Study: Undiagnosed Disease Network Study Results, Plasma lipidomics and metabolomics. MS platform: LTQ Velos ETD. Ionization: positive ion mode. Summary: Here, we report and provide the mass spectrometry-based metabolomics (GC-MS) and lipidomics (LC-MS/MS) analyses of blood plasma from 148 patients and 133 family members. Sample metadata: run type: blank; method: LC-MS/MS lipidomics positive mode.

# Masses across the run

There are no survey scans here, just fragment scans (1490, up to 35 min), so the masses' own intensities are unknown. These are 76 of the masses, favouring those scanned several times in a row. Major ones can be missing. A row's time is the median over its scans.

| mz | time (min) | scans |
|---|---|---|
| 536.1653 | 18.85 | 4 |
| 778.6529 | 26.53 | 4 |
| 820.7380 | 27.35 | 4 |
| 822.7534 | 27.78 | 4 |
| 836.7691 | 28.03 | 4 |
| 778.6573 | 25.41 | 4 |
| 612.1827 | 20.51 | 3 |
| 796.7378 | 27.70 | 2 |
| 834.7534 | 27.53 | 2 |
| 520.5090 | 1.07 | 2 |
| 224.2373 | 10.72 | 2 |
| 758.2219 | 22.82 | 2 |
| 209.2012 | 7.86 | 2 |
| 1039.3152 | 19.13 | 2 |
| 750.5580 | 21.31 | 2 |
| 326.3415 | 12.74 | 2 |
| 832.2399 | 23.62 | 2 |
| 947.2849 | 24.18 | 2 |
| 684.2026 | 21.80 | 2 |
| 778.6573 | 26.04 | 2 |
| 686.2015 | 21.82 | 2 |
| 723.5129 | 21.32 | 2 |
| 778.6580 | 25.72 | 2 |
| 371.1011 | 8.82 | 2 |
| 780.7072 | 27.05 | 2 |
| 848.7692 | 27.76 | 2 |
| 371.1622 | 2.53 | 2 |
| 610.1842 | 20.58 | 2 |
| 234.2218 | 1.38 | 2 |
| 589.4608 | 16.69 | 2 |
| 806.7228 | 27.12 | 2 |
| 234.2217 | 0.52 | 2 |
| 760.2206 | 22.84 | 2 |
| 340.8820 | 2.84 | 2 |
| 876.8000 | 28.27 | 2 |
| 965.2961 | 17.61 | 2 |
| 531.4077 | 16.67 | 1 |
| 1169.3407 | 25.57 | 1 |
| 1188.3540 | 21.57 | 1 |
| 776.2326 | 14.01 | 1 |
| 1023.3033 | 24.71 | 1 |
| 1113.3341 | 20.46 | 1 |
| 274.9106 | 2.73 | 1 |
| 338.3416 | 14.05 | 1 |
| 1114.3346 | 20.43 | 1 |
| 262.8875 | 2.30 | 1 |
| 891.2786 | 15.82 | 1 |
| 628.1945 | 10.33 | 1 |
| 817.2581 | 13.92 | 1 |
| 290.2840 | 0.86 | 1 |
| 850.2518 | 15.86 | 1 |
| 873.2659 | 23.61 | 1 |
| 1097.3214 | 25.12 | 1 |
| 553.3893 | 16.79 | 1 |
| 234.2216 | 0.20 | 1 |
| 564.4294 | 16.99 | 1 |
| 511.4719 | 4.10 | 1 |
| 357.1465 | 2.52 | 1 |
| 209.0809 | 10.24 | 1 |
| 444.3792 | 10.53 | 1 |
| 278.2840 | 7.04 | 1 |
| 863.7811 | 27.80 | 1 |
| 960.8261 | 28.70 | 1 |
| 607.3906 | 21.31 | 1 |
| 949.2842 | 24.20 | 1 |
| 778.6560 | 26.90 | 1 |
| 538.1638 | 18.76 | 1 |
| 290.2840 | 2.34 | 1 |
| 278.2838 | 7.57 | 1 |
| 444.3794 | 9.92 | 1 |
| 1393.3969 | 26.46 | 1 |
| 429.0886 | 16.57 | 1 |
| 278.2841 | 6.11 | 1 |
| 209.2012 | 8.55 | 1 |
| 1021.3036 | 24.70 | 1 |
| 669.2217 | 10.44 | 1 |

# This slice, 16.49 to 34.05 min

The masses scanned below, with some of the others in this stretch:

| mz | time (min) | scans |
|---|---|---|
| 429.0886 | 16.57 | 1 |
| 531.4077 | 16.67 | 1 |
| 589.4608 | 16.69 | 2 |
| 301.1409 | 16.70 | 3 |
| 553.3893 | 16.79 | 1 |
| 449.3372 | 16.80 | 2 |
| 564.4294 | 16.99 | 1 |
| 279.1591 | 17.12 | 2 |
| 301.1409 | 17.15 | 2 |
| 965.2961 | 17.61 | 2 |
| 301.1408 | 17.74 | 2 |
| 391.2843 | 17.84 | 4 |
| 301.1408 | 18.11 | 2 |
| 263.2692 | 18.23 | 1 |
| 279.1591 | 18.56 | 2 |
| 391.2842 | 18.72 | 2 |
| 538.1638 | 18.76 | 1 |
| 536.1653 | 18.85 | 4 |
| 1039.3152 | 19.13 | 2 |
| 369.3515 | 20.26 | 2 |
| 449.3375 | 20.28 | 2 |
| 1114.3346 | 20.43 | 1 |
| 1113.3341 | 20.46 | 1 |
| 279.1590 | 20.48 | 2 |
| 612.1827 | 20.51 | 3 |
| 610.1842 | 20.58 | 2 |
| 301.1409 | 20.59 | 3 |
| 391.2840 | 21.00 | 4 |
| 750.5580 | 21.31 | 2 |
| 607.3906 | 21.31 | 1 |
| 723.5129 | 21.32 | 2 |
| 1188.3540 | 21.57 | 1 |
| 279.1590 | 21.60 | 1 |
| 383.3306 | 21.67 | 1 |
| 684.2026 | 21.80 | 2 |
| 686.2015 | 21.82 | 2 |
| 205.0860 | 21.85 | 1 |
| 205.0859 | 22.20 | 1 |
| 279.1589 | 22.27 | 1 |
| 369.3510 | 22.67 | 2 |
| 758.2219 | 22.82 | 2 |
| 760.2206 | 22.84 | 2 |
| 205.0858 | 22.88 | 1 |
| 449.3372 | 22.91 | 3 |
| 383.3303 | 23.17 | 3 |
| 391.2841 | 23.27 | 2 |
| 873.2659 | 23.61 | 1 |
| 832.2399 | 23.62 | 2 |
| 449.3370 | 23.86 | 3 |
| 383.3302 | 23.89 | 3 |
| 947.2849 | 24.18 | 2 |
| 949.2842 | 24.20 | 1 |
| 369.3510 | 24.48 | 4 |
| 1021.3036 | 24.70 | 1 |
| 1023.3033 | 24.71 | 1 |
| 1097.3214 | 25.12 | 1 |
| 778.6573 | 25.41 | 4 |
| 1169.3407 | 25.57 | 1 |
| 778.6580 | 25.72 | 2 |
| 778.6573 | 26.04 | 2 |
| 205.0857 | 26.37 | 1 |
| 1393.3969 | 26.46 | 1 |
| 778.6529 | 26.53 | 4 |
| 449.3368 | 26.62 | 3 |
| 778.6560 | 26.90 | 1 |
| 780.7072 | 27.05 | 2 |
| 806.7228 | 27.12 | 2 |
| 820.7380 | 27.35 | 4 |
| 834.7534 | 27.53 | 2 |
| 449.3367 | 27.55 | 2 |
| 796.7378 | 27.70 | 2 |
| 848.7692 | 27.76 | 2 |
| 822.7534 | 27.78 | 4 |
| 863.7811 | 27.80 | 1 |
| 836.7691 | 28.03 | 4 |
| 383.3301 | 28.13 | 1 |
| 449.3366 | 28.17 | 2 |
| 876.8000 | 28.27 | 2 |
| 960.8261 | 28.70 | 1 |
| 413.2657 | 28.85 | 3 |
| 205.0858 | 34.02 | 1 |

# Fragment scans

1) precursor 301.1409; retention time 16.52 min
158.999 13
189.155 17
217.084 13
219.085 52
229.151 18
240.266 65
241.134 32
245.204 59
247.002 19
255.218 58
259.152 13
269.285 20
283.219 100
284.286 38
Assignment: Best ion formula, uncertain: C16H22NaO4+. A better scan would help confirm this. Some main peaks are unassigned, so the spectrum may be mixed.

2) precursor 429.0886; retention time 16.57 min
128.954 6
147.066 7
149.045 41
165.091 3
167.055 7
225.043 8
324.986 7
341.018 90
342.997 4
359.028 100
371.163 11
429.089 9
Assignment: Likely siloxane background ion.

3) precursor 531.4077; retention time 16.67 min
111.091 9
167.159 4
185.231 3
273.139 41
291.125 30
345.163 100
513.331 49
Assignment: Best ion formula, uncertain: C30H59O5S+. A better scan would help confirm this. Some main peaks are unassigned, so the spectrum may be mixed.

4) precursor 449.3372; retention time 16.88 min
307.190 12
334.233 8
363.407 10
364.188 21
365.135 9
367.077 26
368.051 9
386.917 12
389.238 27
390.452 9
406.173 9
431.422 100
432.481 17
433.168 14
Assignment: Best ion formula, uncertain: C26H45N2O4+. A better scan would help confirm this. Some main peaks are unassigned, so the spectrum may be mixed.

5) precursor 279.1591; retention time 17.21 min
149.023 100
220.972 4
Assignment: Ion C16H23O4+, likely [M+H]+ of C16H22O4; structure open. Class: Benzene and substituted derivatives.
Peak formulas, by exact mass: 149.023 C8H5O3+ loss of C8H18O

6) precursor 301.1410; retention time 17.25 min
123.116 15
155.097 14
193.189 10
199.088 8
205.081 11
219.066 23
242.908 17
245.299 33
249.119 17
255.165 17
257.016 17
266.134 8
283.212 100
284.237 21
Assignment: The ion is C16H22NaO4+. Another ion of the same compound would help confirm this.

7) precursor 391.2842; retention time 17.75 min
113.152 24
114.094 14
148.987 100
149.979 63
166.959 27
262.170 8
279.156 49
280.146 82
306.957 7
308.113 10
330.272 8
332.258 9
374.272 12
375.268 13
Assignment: Best ion formula, uncertain: C24H39O4+. A better scan would help confirm this. Some main peaks are unassigned, so the spectrum may be mixed.

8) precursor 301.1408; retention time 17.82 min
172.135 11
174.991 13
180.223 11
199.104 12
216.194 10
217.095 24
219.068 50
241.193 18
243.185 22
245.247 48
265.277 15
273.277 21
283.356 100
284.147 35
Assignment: Best ion formula, uncertain: C16H22NaO4+. Some main peaks are unassigned, so the spectrum may be mixed.

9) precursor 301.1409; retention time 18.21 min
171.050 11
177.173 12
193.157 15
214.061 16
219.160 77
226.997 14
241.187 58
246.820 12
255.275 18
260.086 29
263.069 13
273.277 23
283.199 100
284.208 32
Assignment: The ion is C16H22NaO4+. Another ion of the same compound would help confirm this. Some main peaks are unassigned, so the spectrum may be mixed.

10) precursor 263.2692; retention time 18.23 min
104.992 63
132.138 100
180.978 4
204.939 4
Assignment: Best ion formula, uncertain: C14H35N2O2+. A better scan would help confirm this.
Peak formulas, by exact mass: 132.138 C7H18NO+ loss of C7H17NO

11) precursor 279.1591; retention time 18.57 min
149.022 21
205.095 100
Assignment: The ion is C16H23O4+. A better scan would help confirm this. Some main peaks are unassigned, so the spectrum may be mixed.

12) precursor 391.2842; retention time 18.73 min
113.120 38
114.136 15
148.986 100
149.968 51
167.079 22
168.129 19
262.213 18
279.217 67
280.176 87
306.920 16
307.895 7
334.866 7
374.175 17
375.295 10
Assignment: Best ion formula, uncertain: C24H39O4+. A better scan would help confirm this. Some main peaks are unassigned, so the spectrum may be mixed.

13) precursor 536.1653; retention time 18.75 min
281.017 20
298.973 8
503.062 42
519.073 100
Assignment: Likely siloxane background ion. A better scan would help confirm this.

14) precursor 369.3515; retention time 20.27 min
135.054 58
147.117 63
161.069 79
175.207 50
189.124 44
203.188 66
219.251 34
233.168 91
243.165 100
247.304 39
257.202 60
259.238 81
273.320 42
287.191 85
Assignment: The ion is C27H45+. A better scan would help confirm this. Some main peaks are unassigned, so the spectrum may be mixed.

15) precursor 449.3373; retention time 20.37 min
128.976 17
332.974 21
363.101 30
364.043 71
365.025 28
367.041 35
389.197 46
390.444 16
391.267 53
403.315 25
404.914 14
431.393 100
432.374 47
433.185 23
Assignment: Best ion formula, uncertain: C26H45N2O4+. A better scan would help confirm this. Some main peaks are unassigned, so the spectrum may be mixed.

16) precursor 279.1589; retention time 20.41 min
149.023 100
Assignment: Ion C16H23O4+, likely [M+H]+ of C16H22O4; structure open. Class: Benzene and substituted derivatives.
Peak formulas, by exact mass: 149.023 C8H5O3+ loss of C8H18O

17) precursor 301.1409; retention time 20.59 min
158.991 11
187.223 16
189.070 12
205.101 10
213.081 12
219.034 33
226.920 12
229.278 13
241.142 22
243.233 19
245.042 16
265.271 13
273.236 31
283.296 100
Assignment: The ion is C16H22NaO4+. Another ion of the same compound would help confirm this. Some main peaks are unassigned, so the spectrum may be mixed.

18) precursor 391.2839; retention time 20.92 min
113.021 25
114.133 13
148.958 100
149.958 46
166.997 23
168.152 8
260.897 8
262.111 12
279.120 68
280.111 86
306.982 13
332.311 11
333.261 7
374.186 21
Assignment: Best ion formula, uncertain: C24H39O4+. A better scan would help confirm this. Some main peaks are unassigned, so the spectrum may be mixed.

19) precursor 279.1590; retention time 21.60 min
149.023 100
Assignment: Ion C16H23O4+, likely [M+H]+ of C16H22O4; structure open.
Candidates for C16H22O4 [M+H]+, with the chance of each: Dibutyl phthalate, CCCCOC(=O)c1ccccc1C(=O)OCCCC (30%); Diisobutyl phthalate, CC(C)COC(=O)c1ccccc1C(=O)OCC(C)C (8%); Octyl hydrogen phthalate, CCCCCCCCOC(=O)c1ccccc1C(=O)O (6%); other (56%)
Peak formulas, by exact mass: 149.023 C8H5O3+ loss of C8H18O

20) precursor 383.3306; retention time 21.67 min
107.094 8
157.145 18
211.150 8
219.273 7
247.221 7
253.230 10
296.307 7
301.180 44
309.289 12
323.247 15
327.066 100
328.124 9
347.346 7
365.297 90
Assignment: Low-mass fragments fit 157.145 C7H17N4+.

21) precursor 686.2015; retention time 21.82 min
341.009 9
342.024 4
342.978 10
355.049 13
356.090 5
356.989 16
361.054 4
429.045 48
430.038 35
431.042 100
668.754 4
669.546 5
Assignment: Likely siloxane background ion. A better scan would help confirm this.

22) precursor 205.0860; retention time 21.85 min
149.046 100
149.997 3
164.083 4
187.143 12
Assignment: Best ion formula, uncertain: C12H13O3+. A better scan would help confirm this. Some main peaks are unassigned, so the spectrum may be mixed.

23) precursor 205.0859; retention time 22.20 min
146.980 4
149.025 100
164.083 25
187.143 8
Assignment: Best ion formula, uncertain: C12H13O3+.

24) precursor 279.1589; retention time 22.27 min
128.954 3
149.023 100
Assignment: Ion C16H23O4+, likely [M+H]+ of C16H22O4; structure open. Class: Benzene and substituted derivatives.
Peak formulas, by exact mass: 149.023 C8H5O3+ loss of C8H18O

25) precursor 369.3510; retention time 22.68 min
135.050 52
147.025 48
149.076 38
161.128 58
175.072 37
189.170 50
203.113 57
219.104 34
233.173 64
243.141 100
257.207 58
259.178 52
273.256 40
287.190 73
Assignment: The ion is C27H45+. A better scan would help confirm this. Some main peaks are unassigned, so the spectrum may be mixed.

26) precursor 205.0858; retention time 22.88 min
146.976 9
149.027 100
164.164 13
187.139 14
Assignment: Best ion formula, uncertain: C12H13O3+. Some main peaks are unassigned, so the spectrum may be mixed.

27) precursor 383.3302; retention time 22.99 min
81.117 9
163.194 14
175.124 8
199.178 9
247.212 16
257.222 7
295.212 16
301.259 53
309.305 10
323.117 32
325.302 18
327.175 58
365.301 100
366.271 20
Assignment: Best ion formula, uncertain: C27H43O+. A better scan would help confirm this. Some main peaks are unassigned, so the spectrum may be mixed.

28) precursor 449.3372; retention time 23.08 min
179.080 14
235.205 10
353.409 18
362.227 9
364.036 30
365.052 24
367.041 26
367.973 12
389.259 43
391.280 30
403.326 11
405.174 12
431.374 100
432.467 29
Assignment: Best ion formula, uncertain: C26H45N2O4+. A better scan would help confirm this. Some main peaks are unassigned, so the spectrum may be mixed.

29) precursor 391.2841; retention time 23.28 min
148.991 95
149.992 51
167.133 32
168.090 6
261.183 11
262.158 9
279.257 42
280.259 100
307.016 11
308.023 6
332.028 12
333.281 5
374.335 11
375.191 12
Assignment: Best ion formula, uncertain: C24H39O4+. A better scan would help confirm this. Some main peaks are unassigned, so the spectrum may be mixed.

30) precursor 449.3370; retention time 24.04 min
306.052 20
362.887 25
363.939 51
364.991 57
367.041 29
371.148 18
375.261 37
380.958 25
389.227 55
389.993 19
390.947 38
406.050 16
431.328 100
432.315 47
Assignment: The ion is C26H45N2O4+. Some main peaks are unassigned, so the spectrum may be mixed.

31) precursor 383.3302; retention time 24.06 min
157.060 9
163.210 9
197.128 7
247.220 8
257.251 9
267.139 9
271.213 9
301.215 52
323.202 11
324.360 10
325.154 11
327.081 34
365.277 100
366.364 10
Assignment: Best ion formula, uncertain: C27H43O+. A better scan would help confirm this. Some main peaks are unassigned, so the spectrum may be mixed.

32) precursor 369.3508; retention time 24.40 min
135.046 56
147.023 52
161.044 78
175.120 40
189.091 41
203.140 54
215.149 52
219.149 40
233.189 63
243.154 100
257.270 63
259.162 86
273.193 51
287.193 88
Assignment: The ion is C27H45+. A better scan would help confirm this. Some main peaks are unassigned, so the spectrum may be mixed.

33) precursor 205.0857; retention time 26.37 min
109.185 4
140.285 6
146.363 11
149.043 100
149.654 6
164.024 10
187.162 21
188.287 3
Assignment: Best ion formula, uncertain: C12H13O3+. Some main peaks are unassigned, so the spectrum may be mixed.

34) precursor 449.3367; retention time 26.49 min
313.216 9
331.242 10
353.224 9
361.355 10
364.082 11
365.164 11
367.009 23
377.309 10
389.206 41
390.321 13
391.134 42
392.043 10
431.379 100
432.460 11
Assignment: Best ion formula, uncertain: C26H45N2O4+. A better scan would help confirm this. Some main peaks are unassigned, so the spectrum may be mixed.

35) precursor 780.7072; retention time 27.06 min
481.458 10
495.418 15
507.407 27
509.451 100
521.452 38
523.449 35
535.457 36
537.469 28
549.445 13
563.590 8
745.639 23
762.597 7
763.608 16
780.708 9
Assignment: Best ion formula, uncertain: C48H94NO6+. Some main peaks are unassigned, so the spectrum may be mixed.

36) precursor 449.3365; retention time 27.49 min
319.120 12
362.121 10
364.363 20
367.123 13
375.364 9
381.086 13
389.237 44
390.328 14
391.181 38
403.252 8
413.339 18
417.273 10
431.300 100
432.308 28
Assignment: Best ion formula, uncertain: C26H45N2O4+. A better scan would help confirm this.

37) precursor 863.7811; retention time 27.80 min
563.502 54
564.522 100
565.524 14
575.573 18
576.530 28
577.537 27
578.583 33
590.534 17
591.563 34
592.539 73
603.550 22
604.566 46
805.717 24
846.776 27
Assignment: Best ion formula, uncertain: C53H103N2O6+. Another ion of the same compound would help confirm this.
Peak formulas, by exact mass: 563.502 C36H67O4+; 590.534 C34H72NO6+; 604.566 C39H74NO3+; 805.717 C50H95NO6+•; 846.776 C53H102N2O5+•

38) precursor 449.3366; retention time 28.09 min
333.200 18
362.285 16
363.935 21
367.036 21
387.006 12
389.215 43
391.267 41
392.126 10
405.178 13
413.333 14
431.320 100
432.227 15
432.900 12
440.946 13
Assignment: Best ion formula, uncertain: C26H45N2O4+. A better scan would help confirm this. Some main peaks are unassigned, so the spectrum may be mixed.

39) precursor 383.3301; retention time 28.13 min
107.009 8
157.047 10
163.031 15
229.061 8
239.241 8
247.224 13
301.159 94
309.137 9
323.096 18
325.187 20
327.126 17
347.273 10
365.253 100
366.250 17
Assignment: Best ion formula, uncertain: C27H43O+. A better scan would help confirm this. Some main peaks are unassigned, so the spectrum may be mixed.

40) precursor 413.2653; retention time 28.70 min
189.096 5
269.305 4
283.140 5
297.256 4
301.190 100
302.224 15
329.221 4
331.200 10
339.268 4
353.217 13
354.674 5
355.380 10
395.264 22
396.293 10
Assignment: The ion is C24H38NaO4+. A better scan would help confirm this.

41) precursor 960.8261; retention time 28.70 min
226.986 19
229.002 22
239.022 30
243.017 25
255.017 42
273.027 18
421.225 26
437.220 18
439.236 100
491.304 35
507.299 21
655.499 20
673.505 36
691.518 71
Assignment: Unknown.

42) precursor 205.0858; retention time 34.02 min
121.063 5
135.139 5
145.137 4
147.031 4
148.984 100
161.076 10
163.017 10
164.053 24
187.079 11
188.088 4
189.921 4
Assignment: Best ion formula, uncertain: C12H13O3+. A better scan would help confirm this. Some main peaks are unassigned, so the spectrum may be mixed.

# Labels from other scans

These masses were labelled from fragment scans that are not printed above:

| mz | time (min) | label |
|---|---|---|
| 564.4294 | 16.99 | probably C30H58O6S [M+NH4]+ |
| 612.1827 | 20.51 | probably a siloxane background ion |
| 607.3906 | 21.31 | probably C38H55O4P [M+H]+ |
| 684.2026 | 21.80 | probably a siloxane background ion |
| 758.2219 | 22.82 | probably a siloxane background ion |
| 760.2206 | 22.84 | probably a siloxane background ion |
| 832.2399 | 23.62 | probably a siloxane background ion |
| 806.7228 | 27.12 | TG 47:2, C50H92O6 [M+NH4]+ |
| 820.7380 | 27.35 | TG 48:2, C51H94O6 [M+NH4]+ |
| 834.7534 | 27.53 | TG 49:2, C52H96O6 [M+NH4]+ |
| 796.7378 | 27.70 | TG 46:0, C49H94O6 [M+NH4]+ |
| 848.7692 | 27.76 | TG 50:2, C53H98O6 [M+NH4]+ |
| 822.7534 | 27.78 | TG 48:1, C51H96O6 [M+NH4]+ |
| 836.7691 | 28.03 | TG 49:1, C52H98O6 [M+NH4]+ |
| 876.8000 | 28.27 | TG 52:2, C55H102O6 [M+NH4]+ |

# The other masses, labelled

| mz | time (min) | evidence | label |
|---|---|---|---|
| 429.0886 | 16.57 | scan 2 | probably a siloxane background ion |
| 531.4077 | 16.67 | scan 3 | tentatively C30H59O5S+ (the spectrum may be mixed) |
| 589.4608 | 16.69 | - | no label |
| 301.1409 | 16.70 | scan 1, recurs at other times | tentatively C16H22NaO4+ (the spectrum may be mixed) (perhaps background, or a peak's tail) |
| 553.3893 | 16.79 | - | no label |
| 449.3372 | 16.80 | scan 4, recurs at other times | tentatively C26H45N2O4+ (the spectrum may be mixed) (perhaps background, or a peak's tail) |
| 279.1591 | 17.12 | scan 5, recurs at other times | probably C16H22O4 [M+H]+ (perhaps background, or a peak's tail) |
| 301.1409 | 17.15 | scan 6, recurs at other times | probably C16H22NaO4+ (perhaps background, or a peak's tail) |
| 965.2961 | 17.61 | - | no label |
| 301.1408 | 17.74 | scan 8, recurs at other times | tentatively C16H22NaO4+ (the spectrum may be mixed) (perhaps background, or a peak's tail) |
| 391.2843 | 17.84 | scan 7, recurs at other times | tentatively C24H39O4+ (the spectrum may be mixed) (perhaps background, or a peak's tail) |
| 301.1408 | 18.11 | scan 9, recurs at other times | probably C16H22NaO4+ (the spectrum may be mixed) (perhaps background, or a peak's tail) |
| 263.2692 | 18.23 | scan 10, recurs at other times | tentatively C14H35N2O2+ (perhaps background, or a peak's tail) |
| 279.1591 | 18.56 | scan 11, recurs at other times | probably C16H23O4+ (the spectrum may be mixed) (perhaps background, or a peak's tail) |
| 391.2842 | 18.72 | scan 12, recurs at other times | tentatively C24H39O4+ (the spectrum may be mixed) (perhaps background, or a peak's tail) |
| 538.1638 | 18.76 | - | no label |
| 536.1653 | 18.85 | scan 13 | probably a siloxane background ion |
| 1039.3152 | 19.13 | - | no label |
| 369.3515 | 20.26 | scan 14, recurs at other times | probably C27H45+ (the spectrum may be mixed) (perhaps background, or a peak's tail) |
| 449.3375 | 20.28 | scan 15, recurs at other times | tentatively C26H45N2O4+ (the spectrum may be mixed) (perhaps background, or a peak's tail) |
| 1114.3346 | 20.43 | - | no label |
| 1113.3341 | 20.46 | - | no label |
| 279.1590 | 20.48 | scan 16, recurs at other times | probably C16H22O4 [M+H]+ (perhaps background, or a peak's tail) |
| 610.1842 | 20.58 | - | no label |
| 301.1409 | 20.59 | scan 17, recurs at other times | probably C16H22NaO4+ (the spectrum may be mixed) (perhaps background, or a peak's tail) |
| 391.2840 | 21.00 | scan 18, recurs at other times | tentatively C24H39O4+ (the spectrum may be mixed) (perhaps background, or a peak's tail) |
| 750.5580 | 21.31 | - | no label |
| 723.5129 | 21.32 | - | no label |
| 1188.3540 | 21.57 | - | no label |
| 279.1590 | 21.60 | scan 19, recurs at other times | probably C16H22O4 [M+H]+ (perhaps background, or a peak's tail) |
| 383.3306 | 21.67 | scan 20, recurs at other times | no label (perhaps background, or a peak's tail) |
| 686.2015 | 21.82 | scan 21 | probably a siloxane background ion |
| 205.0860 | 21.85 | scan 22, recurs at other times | tentatively C12H13O3+ (the spectrum may be mixed) (perhaps background, or a peak's tail) |
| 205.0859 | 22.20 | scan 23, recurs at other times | tentatively C12H13O3+ (perhaps background, or a peak's tail) |
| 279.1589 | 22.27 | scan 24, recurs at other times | probably C16H22O4 [M+H]+ (perhaps background, or a peak's tail) |
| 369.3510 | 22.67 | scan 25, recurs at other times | probably C27H45+ (the spectrum may be mixed) (perhaps background, or a peak's tail) |
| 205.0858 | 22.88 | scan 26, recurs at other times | tentatively C12H13O3+ (the spectrum may be mixed) (perhaps background, or a peak's tail) |
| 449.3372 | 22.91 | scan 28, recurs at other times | tentatively C26H45N2O4+ (the spectrum may be mixed) (perhaps background, or a peak's tail) |
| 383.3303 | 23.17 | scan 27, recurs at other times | tentatively C27H43O+ (the spectrum may be mixed) (perhaps background, or a peak's tail) |
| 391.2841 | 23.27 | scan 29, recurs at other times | tentatively C24H39O4+ (the spectrum may be mixed) (perhaps background, or a peak's tail) |
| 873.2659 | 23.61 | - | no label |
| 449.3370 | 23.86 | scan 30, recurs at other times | probably C26H45N2O4+ (the spectrum may be mixed) (perhaps background, or a peak's tail) |
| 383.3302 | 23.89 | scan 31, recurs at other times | tentatively C27H43O+ (the spectrum may be mixed) (perhaps background, or a peak's tail) |
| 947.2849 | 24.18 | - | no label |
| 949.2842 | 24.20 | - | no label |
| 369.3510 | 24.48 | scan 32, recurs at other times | probably C27H45+ (the spectrum may be mixed) (perhaps background, or a peak's tail) |
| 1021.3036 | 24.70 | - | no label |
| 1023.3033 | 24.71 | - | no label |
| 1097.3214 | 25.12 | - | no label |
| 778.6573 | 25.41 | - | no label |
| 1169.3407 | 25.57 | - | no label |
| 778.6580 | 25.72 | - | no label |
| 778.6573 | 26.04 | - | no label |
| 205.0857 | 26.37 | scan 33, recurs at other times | tentatively C12H13O3+ (the spectrum may be mixed) (perhaps background, or a peak's tail) |
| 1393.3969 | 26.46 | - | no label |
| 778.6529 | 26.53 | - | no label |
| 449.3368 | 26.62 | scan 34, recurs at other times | tentatively C26H45N2O4+ (the spectrum may be mixed) (perhaps background, or a peak's tail) |
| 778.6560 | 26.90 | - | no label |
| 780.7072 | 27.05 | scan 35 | tentatively C48H94NO6+ (the spectrum may be mixed) |
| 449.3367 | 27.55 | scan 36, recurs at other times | tentatively C26H45N2O4+ (perhaps background, or a peak's tail) |
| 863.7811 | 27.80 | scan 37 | tentatively C53H103N2O6+ |
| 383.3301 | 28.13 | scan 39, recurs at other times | tentatively C27H43O+ (the spectrum may be mixed) (perhaps background, or a peak's tail) |
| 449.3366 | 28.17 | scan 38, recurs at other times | tentatively C26H45N2O4+ (the spectrum may be mixed) (perhaps background, or a peak's tail) |
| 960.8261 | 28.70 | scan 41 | no label |
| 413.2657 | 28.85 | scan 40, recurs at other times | probably C24H38NaO4+ (perhaps background, or a peak's tail) |
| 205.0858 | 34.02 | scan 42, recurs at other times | tentatively C12H13O3+ (the spectrum may be mixed) (perhaps background, or a peak's tail) |